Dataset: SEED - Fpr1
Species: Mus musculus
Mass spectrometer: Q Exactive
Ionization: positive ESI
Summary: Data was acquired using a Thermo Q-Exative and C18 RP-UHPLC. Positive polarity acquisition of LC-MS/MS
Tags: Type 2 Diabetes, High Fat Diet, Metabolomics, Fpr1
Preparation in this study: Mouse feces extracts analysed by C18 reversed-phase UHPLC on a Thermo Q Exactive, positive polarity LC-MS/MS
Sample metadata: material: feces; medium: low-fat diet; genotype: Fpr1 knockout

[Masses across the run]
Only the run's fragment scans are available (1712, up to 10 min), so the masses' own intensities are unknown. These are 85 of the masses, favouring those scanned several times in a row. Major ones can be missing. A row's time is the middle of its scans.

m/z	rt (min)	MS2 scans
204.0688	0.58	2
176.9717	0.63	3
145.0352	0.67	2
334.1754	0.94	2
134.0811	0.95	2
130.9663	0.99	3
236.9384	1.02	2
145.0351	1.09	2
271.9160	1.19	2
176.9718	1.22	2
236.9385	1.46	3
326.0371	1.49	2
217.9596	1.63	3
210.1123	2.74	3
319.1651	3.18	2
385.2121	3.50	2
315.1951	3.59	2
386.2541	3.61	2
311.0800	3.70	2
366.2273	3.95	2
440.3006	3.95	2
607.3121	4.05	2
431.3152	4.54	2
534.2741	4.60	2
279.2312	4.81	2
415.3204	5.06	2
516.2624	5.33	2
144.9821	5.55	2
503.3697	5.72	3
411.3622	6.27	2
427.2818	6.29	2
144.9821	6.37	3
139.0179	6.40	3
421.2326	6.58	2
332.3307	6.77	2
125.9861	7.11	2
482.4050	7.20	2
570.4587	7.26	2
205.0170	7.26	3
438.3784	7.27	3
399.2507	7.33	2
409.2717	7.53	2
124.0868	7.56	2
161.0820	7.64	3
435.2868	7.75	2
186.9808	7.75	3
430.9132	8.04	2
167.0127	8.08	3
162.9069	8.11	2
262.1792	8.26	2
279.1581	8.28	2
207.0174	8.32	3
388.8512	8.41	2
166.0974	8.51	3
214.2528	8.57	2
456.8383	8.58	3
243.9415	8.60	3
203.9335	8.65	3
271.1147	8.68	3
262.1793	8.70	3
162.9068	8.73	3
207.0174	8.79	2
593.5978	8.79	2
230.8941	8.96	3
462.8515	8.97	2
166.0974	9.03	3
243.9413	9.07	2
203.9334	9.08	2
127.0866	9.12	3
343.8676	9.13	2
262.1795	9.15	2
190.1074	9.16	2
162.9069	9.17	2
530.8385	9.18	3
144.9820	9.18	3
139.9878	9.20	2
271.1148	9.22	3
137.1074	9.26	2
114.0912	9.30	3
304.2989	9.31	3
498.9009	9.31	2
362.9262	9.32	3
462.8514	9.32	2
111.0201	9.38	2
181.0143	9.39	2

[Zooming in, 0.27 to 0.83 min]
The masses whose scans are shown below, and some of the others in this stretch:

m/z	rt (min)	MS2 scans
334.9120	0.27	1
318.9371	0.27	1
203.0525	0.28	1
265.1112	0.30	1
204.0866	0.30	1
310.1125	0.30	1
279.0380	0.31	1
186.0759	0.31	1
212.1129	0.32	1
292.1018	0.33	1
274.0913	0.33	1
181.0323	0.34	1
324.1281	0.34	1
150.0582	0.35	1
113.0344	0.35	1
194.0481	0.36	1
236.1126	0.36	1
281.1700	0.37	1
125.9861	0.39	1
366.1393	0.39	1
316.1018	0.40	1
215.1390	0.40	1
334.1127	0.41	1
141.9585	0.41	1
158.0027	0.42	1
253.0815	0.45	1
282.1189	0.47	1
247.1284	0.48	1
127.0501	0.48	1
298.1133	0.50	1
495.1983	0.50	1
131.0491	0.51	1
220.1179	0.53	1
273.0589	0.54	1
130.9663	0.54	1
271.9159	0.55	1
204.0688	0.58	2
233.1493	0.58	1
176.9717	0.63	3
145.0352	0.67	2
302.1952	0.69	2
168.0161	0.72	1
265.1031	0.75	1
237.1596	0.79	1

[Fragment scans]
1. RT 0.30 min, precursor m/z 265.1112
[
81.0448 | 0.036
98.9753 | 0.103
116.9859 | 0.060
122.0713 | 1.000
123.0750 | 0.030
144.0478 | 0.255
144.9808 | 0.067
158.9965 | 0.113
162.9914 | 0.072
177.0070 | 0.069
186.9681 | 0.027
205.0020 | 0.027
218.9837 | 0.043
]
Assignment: Ion formula C12H17N4OS+; adduct and structure open. (p = 1.00).
Peaks:
122.0713 = C6H8N3+ loss of C6H9NOS
144.0478 = C6H10NOS+ loss of C6H7N3

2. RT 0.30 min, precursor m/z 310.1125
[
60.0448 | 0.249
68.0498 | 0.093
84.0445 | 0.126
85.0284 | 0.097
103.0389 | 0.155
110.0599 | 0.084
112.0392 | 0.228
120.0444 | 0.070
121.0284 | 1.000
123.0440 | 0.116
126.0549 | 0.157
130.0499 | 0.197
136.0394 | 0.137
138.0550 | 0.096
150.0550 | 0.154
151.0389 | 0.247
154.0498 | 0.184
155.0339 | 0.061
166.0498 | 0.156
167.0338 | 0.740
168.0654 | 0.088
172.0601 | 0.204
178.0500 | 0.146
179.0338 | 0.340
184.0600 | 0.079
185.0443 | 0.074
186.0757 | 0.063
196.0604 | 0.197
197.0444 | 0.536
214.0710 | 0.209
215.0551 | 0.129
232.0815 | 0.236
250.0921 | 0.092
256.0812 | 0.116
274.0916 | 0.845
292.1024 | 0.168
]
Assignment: Level 2: N-acetylneuraminate | C11H19NO9 | [M+H]+ | CC(O)=NC1C(O)CC(O)(C(=O)O)OC1C(O)C(O)CO The isomer Aceneuramic acid (CC(=O)NC(C(O)CC(=O)C(=O)O)C(O)C(O)C(O)CO) fits about as well.
Peaks:
60.0448 = C2H6NO+
68.0498 = C4H6N+
84.0445 = C4H6NO+
85.0284 = C4H5O2+
103.0389 = C4H7O3+
110.0599 = C6H8NO+
112.0392 = C5H6NO2+ loss of C6H14O7
120.0444 = C7H6NO+
121.0284 = C7H5O2+
123.0440 = C7H7O2+
126.0549 = C6H8NO2+ loss of C5H12O7
130.0499 = C5H8NO3+ loss of C6H12O6
136.0394 = C7H6NO2+
138.0550 = C7H8NO2+
150.0550 = C8H8NO2+
151.0389 = C8H7O3+
154.0498 = C7H8NO3+
155.0339 = C7H7O4+
166.0498 = C8H8NO3+
167.0338 = C8H7O4+
168.0654 = C8H10NO3+
172.0601 = C7H10NO4+ loss of C4H10O5
178.0500 = C9H8NO3+
179.0338 = C9H7O4+
184.0600 = C8H10NO4+
186.0757 = C8H12NO4+ loss of C3H8O5
196.0604 = C9H10NO4+
197.0444 = C9H9O5+
214.0710 = C9H12NO5+
215.0551 = C9H11O6+
232.0815 = C9H14NO6+ loss of C2H6O3
250.0921 = C9H16NO7+ loss of C2H4O2
256.0812 = C11H14NO6+ loss of 3 H2O
274.0916 = C11H16NO7+ loss of 2 H2O
292.1024 = C11H18NO8+ loss of H2O

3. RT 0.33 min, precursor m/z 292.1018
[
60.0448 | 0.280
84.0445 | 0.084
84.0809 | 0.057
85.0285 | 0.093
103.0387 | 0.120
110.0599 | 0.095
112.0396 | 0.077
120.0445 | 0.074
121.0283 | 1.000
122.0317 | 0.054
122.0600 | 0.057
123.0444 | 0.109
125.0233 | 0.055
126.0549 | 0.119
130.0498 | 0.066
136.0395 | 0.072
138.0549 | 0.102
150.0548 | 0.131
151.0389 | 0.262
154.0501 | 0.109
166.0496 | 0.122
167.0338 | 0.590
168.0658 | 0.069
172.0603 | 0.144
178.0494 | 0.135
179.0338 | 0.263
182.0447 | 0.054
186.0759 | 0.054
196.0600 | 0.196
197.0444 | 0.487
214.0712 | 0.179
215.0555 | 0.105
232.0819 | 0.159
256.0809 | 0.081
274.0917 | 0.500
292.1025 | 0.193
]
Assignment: Appears at about the same time as scan 2, and the two masses fit one molecule, C11H19NO9, as [M+H]+ there and [M+H-H2O]+ here. So this ion is probably C11H18NO8+.
Peaks:
60.0448 = C2H6NO+
84.0445 = C4H6NO+
84.0809 = C5H10N+
85.0285 = C4H5O2+
103.0387 = C4H7O3+ loss of C7H11NO5
110.0599 = C6H8NO+ loss of C5H10O7
112.0396 = C5H6NO2+ loss of C6H12O6
120.0445 = C7H6NO+
121.0283 = C7H5O2+
122.0600 = C7H8NO+ loss of C4H10O7
123.0444 = C7H7O2+ loss of C4H11NO6
125.0233 = C6H5O3+ loss of C5H13NO5
126.0549 = C6H8NO2+ loss of C5H10O6
130.0498 = C5H8NO3+ loss of C6H10O5
136.0395 = C7H6NO2+
138.0549 = C7H8NO2+ loss of C4H10O6
150.0548 = C8H8NO2+
151.0389 = C8H7O3+
154.0501 = C7H8NO3+ loss of C4H10O5
166.0496 = C8H8NO3+
167.0338 = C8H7O4+
168.0658 = C8H10NO3+ loss of C3H8O5
172.0603 = C7H10NO4+ loss of C4H8O4
178.0494 = C9H8NO3+
179.0338 = C9H7O4+
182.0447 = C8H8NO4+
186.0759 = C8H12NO4+ loss of C3H6O4
196.0600 = C9H10NO4+
197.0444 = C9H9O5+
214.0712 = C9H12NO5+ loss of C2H6O3
215.0555 = C9H11O6+ loss of C2H7NO2
232.0819 = C9H14NO6+ loss of C2H4O2
256.0809 = C11H14NO6+ loss of 2 H2O
274.0917 = C11H16NO7+ loss of H2O
292.1025 = C11H18NO8+ precursor

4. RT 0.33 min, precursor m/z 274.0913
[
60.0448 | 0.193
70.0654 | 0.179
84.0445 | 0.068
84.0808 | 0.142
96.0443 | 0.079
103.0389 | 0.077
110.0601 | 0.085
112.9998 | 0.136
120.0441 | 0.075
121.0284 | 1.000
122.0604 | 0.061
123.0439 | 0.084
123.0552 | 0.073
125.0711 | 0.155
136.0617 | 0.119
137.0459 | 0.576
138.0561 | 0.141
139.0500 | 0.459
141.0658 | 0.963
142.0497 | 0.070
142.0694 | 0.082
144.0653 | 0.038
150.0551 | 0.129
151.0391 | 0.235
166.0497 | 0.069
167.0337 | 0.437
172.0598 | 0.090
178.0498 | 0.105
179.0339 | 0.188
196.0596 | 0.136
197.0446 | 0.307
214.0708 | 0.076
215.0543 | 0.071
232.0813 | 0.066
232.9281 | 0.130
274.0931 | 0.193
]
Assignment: Comes out with scan 2, and together they fit one molecule, C11H19NO9, as [M+H]+ there and [M+H-2H2O]+ here. That would make the ion C11H16NO7+.
Ranked candidates for C11H17NO8 [M+H-H2O]+:
5-N-Acetyl-2-deoxy-2,3-didehydro-neuraminic acid, CC(=O)NC1C(O)C=C(C(=O)O)OC1C(O)C(O)CO 0.46
not listed 0.54
Peaks:
60.0448 = C2H6NO+
70.0654 = C4H8N+
84.0445 = C4H6NO+ loss of C7H10O6
84.0808 = C5H10N+ loss of C6H6O7
96.0443 = C5H6NO+ loss of C6H10O6
103.0389 = C4H7O3+ loss of C7H9NO4
110.0601 = C6H8NO+ loss of C5H8O6
120.0441 = C7H6NO+ loss of C4H10O6
121.0284 = C7H5O2+ loss of C4H11NO5
122.0604 = C7H8NO+ loss of C4H8O6
123.0439 = C7H7O2+ loss of C4H9NO5
142.0497 = C6H8NO3+ loss of C5H8O4
150.0551 = C8H8NO2+ loss of C3H8O5
151.0391 = C8H7O3+ loss of C3H9NO4
166.0497 = C8H8NO3+ loss of C3H8O4
167.0337 = C8H7O4+ loss of C3H9NO3
172.0598 = C7H10NO4+ loss of C4H6O3
178.0498 = C9H8NO3+
179.0339 = C9H7O4+
196.0596 = C9H10NO4+ loss of C2H6O3
197.0446 = C9H9O5+ loss of C2H7NO2
214.0708 = C9H12NO5+ loss of C2H4O2
215.0543 = C9H11O6+ loss of C2H5NO
232.0813 = C9H14NO6+ loss of C2H2O
274.0931 = C11H16NO7+ precursor

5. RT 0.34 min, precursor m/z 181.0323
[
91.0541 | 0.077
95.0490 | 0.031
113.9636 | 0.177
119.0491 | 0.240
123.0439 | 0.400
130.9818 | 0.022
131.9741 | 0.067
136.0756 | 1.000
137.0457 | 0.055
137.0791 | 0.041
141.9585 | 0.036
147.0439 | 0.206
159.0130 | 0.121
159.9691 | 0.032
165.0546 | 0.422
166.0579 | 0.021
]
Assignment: Neutral losses: H2S to 147.0439. Small ions: 123.0439 C7H7O2+, 91.0541 C7H7+.

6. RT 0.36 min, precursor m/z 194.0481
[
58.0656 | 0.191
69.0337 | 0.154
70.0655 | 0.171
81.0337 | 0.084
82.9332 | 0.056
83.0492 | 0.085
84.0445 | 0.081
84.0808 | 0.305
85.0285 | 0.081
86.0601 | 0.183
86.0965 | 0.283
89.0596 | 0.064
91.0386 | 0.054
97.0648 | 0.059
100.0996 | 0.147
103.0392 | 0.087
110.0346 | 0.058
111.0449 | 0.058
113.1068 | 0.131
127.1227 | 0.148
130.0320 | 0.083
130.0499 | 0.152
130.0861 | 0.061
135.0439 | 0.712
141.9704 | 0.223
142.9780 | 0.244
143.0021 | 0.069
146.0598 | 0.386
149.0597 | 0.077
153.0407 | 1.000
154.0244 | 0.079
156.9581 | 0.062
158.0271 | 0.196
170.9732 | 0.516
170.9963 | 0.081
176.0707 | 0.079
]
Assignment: Best ion formula, uncertain: C6H12NO4S+. This spectrum alone may not be enough to confirm it.

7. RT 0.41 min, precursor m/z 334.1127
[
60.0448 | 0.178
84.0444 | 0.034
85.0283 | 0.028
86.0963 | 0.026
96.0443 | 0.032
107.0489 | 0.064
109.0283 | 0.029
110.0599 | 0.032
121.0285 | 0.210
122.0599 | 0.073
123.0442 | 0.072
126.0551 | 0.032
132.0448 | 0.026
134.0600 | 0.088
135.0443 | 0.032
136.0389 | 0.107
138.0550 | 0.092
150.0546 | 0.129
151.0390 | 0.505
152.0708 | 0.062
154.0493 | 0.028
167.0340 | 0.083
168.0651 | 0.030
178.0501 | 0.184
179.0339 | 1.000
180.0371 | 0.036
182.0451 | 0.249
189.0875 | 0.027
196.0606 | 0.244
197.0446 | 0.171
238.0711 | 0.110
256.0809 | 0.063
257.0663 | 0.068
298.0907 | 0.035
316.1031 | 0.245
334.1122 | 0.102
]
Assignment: Ion formula C13H20NO9+; adduct and structure open. (p = 1.00).
Peaks:
60.0448 = C2H6NO+
107.0489 = C7H7O+
121.0285 = C7H5O2+
122.0599 = C7H8NO+
123.0442 = C7H7O2+
134.0600 = C8H8NO+
136.0389 = C7H6NO2+ loss of C6H14O7
138.0550 = C7H8NO2+ loss of C6H12O7
150.0546 = C8H8NO2+ loss of C5H12O7
151.0390 = C8H7O3+ loss of C5H13NO6
152.0708 = C8H10NO2+ loss of C5H10O7
167.0340 = C8H7O4+ loss of C5H13NO5
178.0501 = C9H8NO3+
179.0339 = C9H7O4+
182.0451 = C8H8NO4+ loss of C5H12O5
196.0606 = C9H10NO4+ loss of C4H10O5
197.0446 = C9H9O5+ loss of C4H11NO4
238.0711 = C11H12NO5+
256.0809 = C11H14NO6+ loss of C2H6O3
257.0663 = C11H13O7+ loss of C2H7NO2
316.1031 = C13H18NO8+ loss of H2O
334.1122 = C13H20NO9+ precursor

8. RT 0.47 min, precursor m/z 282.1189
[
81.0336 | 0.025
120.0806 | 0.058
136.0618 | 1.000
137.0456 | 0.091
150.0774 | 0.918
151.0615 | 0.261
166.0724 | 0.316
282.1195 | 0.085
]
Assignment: Ion formula C11H16N5O4+; adduct and structure open. (p = 0.97).
Peaks:
120.0806 = C8H10N+ loss of C3H6N4O4
136.0618 = C5H6N5+ loss of C6H10O4
137.0456 = C5H5N4O+ loss of C6H11NO3
150.0774 = C6H8N5+ loss of C5H8O4
151.0615 = C6H7N4O+ loss of C5H9NO3
166.0724 = C6H8N5O+ loss of C5H8O3
282.1195 = C11H16N5O4+ precursor

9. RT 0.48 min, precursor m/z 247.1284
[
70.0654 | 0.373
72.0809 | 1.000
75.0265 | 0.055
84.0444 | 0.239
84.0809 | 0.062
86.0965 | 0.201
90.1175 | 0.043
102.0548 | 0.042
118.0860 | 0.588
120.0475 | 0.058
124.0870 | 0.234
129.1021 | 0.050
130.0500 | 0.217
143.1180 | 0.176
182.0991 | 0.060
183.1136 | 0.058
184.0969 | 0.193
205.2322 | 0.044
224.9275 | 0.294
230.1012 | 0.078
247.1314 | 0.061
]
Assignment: C10H19N2O5+; most likely C10H18N2O5 as [M+H]+. No structure assigned. (p = 0.94).
Ranked candidates for C10H18N2O5 [M+H]+:
gamma-glutamylvaline, CC(C)C(NC(=O)CCC(N)C(=O)O)C(=O)O 0.47
H-glu-val-oh, CC(C)C(NC(=O)C(N)CCC(=O)O)C(=O)O 0.06
2-amino-5-[[(1S)-1-carboxybutyl]amino]-5-oxopentanoic acid, CCCC(NC(=O)CCC(N)C(=O)O)C(=O)O 0.05
not listed 0.42
Peaks:
70.0654 = C4H8N+ loss of C6H11NO5
72.0809 = C4H10N+ loss of C6H9NO5
84.0444 = C4H6NO+ loss of C6H13NO4
84.0809 = C5H10N+ loss of C5H9NO5
86.0965 = C5H12N+ loss of C5H7NO5
102.0548 = C4H8NO2+ loss of C6H11NO3
118.0860 = C5H12NO2+ loss of C5H7NO3
129.1021 = C6H13N2O+ loss of C4H6O4
130.0500 = C5H8NO3+ loss of C5H11NO2
143.1180 = C7H15N2O+ loss of C3H4O4
183.1136 = C9H15N2O2+ loss of CH2O2 + H2O
184.0969 = C9H14NO3+ loss of CH5NO2
247.1314 = C10H19N2O5+ precursor

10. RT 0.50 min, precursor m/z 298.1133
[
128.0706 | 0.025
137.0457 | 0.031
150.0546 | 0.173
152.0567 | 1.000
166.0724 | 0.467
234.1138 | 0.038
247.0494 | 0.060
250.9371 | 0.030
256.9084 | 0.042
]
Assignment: Best ion formula, uncertain: C11H16N5O5+. (p = 0.60).
Peaks:
150.0546 = C8H8NO2+ loss of C3H8N4O3
152.0567 = C5H6N5O+ loss of C6H10O4
166.0724 = C6H8N5O+ loss of C5H8O4

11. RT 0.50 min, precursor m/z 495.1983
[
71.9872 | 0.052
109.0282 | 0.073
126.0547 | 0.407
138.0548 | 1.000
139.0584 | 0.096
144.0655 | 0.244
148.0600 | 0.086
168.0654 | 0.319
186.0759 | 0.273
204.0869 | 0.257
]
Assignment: Small ions: 168.0654 C8H10NO3+, 144.0655 C6H10NO3+, 138.0548 C7H8NO2+, 126.0547 C6H8NO2+, 109.0282 C6H5O2+.

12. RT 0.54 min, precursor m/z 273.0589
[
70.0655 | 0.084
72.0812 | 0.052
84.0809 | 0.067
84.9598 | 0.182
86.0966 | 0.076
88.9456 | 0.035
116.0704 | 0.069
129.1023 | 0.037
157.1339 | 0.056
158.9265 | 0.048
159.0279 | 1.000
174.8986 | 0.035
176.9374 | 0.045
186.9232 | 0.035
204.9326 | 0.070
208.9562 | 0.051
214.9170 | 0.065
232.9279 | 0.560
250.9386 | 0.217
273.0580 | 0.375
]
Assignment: Best ion formula, uncertain: C10H10N4NaO4+. This ion alone may not settle the call. (p = 0.77).
Peaks:
70.0655 = C4H8N+
159.0279 = C5H4N4NaO+ loss of C5H6O3
273.0580 = C10H10N4NaO4+ precursor

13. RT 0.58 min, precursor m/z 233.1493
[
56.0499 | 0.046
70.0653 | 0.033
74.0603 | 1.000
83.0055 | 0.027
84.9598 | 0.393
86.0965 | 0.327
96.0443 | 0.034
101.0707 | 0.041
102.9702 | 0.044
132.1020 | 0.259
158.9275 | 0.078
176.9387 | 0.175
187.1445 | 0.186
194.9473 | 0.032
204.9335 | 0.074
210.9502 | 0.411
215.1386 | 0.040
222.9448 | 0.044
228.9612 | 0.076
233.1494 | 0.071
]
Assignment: C10H21N2O4+; most likely C10H20N2O4 as [M+H]+. No structure assigned. (p = 0.99). Likely class: Carboxylic acids and derivatives.
Ranked candidates for C10H20N2O4 [M+H]+:
Threonylleucine, CC(C)CC(NC(=O)C(N)C(C)O)C(=O)O 0.17
Thr-Ile, CCC(C)C(NC(=O)C(N)C(C)O)C(=O)O 0.08
not listed 0.75
Peaks:
56.0499 = C3H6N+ loss of C7H15NO4
74.0603 = C3H8NO+ loss of C7H13NO3
86.0965 = C5H12N+ loss of C5H9NO4
101.0707 = C4H9N2O+ loss of C6H12O3
132.1020 = C6H14NO2+ loss of C4H7NO2
187.1445 = C9H19N2O2+ loss of CH2O2
233.1494 = C10H21N2O4+ precursor

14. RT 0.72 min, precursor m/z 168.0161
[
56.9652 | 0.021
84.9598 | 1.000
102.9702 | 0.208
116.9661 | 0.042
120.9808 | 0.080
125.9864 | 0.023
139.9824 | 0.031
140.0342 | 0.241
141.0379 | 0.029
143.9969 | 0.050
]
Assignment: Reads as inorganic or metal-containing ion. (p = 0.80)

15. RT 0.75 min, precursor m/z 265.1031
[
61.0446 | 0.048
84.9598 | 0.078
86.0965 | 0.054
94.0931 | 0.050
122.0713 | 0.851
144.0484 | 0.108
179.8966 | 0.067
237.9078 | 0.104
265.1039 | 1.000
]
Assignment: Small ions: 122.0713 C6H8N3+.

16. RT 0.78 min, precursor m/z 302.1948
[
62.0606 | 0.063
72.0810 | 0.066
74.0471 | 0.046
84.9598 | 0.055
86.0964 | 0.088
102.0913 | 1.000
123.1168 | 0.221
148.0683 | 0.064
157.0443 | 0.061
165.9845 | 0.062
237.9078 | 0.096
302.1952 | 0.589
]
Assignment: [M+H]+ of C15H27NO5; best candidate, uncertain: CC1(C)CC(OC(=O)CCC(=O)O)CC(C)(C)N1CCO. (p = 0.61).
Ranked candidates for C15H27NO5 [M+H]+:
CC1(C)CC(OC(=O)CCC(=O)O)CC(C)(C)N1CCO 0.61
CC1(C)CC(O)CC(C)(C)N1CCOC(=O)CCC(=O)O 0.05
CCON1C(C)(C)CC(OC(=O)CCC(=O)O)CC1(C)C 0.04
CC(O)N1C(C)(C)CC(OC(=O)CCC(=O)O)CC1(C)C 0.03
not listed 0.27
Peaks:
62.0606 = C2H8NO+
72.0810 = C4H10N+
86.0964 = C5H12N+
102.0913 = C5H12NO+
123.1168 = C9H15+ loss of C6H13NO5
302.1952 = C15H28NO5+ precursor

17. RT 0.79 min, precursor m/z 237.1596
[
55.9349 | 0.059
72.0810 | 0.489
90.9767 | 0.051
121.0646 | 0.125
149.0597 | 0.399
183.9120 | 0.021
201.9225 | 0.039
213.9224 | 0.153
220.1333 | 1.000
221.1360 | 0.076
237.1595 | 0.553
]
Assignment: C13H21N2O2+; most likely C13H20N2O2 as [M+H]+. No structure assigned. (p = 0.97).
Ranked candidates for C13H20N2O2 [M+H]+:
N-(4-aminobutyl)-3-(4-hydroxyphenyl)propanimidic acid, NCCCCNC(=O)CCc1ccc(O)cc1 0.25
NCCCCNC(=O)CCc1cccc(O)c1 (in silico) 0.10
N-(4-aminobutyl)-3-(2-hydroxyphenyl)propanamide, NCCCCNC(=O)CCc1ccccc1O 0.08
not listed 0.57
Peaks:
72.0810 = C4H10N+ loss of C9H11NO2
121.0646 = C8H9O+ loss of C5H12N2O
149.0597 = C9H9O2+ loss of C4H12N2
220.1333 = C13H18NO2+ loss of NH3
237.1595 = C13H21N2O2+ precursor

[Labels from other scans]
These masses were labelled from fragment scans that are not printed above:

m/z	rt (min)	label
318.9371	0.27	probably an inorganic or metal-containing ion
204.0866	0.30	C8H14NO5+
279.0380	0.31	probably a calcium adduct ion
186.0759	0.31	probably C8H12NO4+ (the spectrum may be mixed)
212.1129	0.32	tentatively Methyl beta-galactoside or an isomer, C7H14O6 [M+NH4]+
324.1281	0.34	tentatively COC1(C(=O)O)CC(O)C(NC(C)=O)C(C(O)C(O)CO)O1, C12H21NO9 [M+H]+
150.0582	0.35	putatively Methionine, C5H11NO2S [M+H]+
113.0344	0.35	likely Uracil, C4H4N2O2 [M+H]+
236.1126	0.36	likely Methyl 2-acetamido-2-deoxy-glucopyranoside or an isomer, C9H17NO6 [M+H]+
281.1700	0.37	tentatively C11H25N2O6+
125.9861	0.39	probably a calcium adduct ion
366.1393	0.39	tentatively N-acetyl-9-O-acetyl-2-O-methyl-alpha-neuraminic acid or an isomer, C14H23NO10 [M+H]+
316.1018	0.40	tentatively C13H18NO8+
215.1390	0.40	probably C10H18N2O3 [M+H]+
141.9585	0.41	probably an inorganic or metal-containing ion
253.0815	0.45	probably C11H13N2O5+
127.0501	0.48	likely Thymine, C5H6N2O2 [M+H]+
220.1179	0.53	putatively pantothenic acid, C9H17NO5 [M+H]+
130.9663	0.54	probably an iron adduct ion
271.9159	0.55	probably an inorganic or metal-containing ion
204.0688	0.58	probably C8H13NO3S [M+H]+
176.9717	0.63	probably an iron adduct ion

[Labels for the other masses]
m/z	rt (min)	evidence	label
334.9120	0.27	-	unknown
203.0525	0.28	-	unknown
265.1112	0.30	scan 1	C12H17N4OS+
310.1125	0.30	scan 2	putatively N-acetylneuraminate or an isomer, C11H19NO9 [M+H]+
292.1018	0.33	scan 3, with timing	probably [M+H-H2O]+ of the molecule that gives 310.1125 (putatively N-acetylneuraminate or an isomer)
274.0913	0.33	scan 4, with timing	probably [M+H-2H2O]+ of the molecule that gives 310.1125 (putatively N-acetylneuraminate or an isomer)
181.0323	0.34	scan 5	unknown
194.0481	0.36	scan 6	tentatively C6H12NO4S+
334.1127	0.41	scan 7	C13H20NO9+
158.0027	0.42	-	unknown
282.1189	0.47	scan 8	C11H16N5O4+
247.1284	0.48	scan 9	probably C10H18N2O5 [M+H]+
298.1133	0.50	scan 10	tentatively C11H16N5O5+
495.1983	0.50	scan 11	unknown
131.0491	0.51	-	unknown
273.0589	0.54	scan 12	tentatively C10H10N4NaO4+
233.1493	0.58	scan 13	probably C10H20N2O4 [M+H]+
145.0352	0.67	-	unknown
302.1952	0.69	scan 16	tentatively CC1(C)CC(OC(=O)CCC(=O)O)CC(C)(C)N1CCO, C15H27NO5 [M+H]+, usually a lab contaminant
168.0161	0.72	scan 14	probably an inorganic or metal-containing ion
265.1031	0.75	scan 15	unknown
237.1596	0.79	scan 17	probably C13H20N2O2 [M+H]+

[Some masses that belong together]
- At 0.30 min, 3 masses probably come from one molecule, putatively N-acetylneuraminate or an isomer (C11H19NO9): 310.1125 [M+H]+, 292.1018 [M+H-H2O]+ and 274.0913 [M+H-2H2O]+.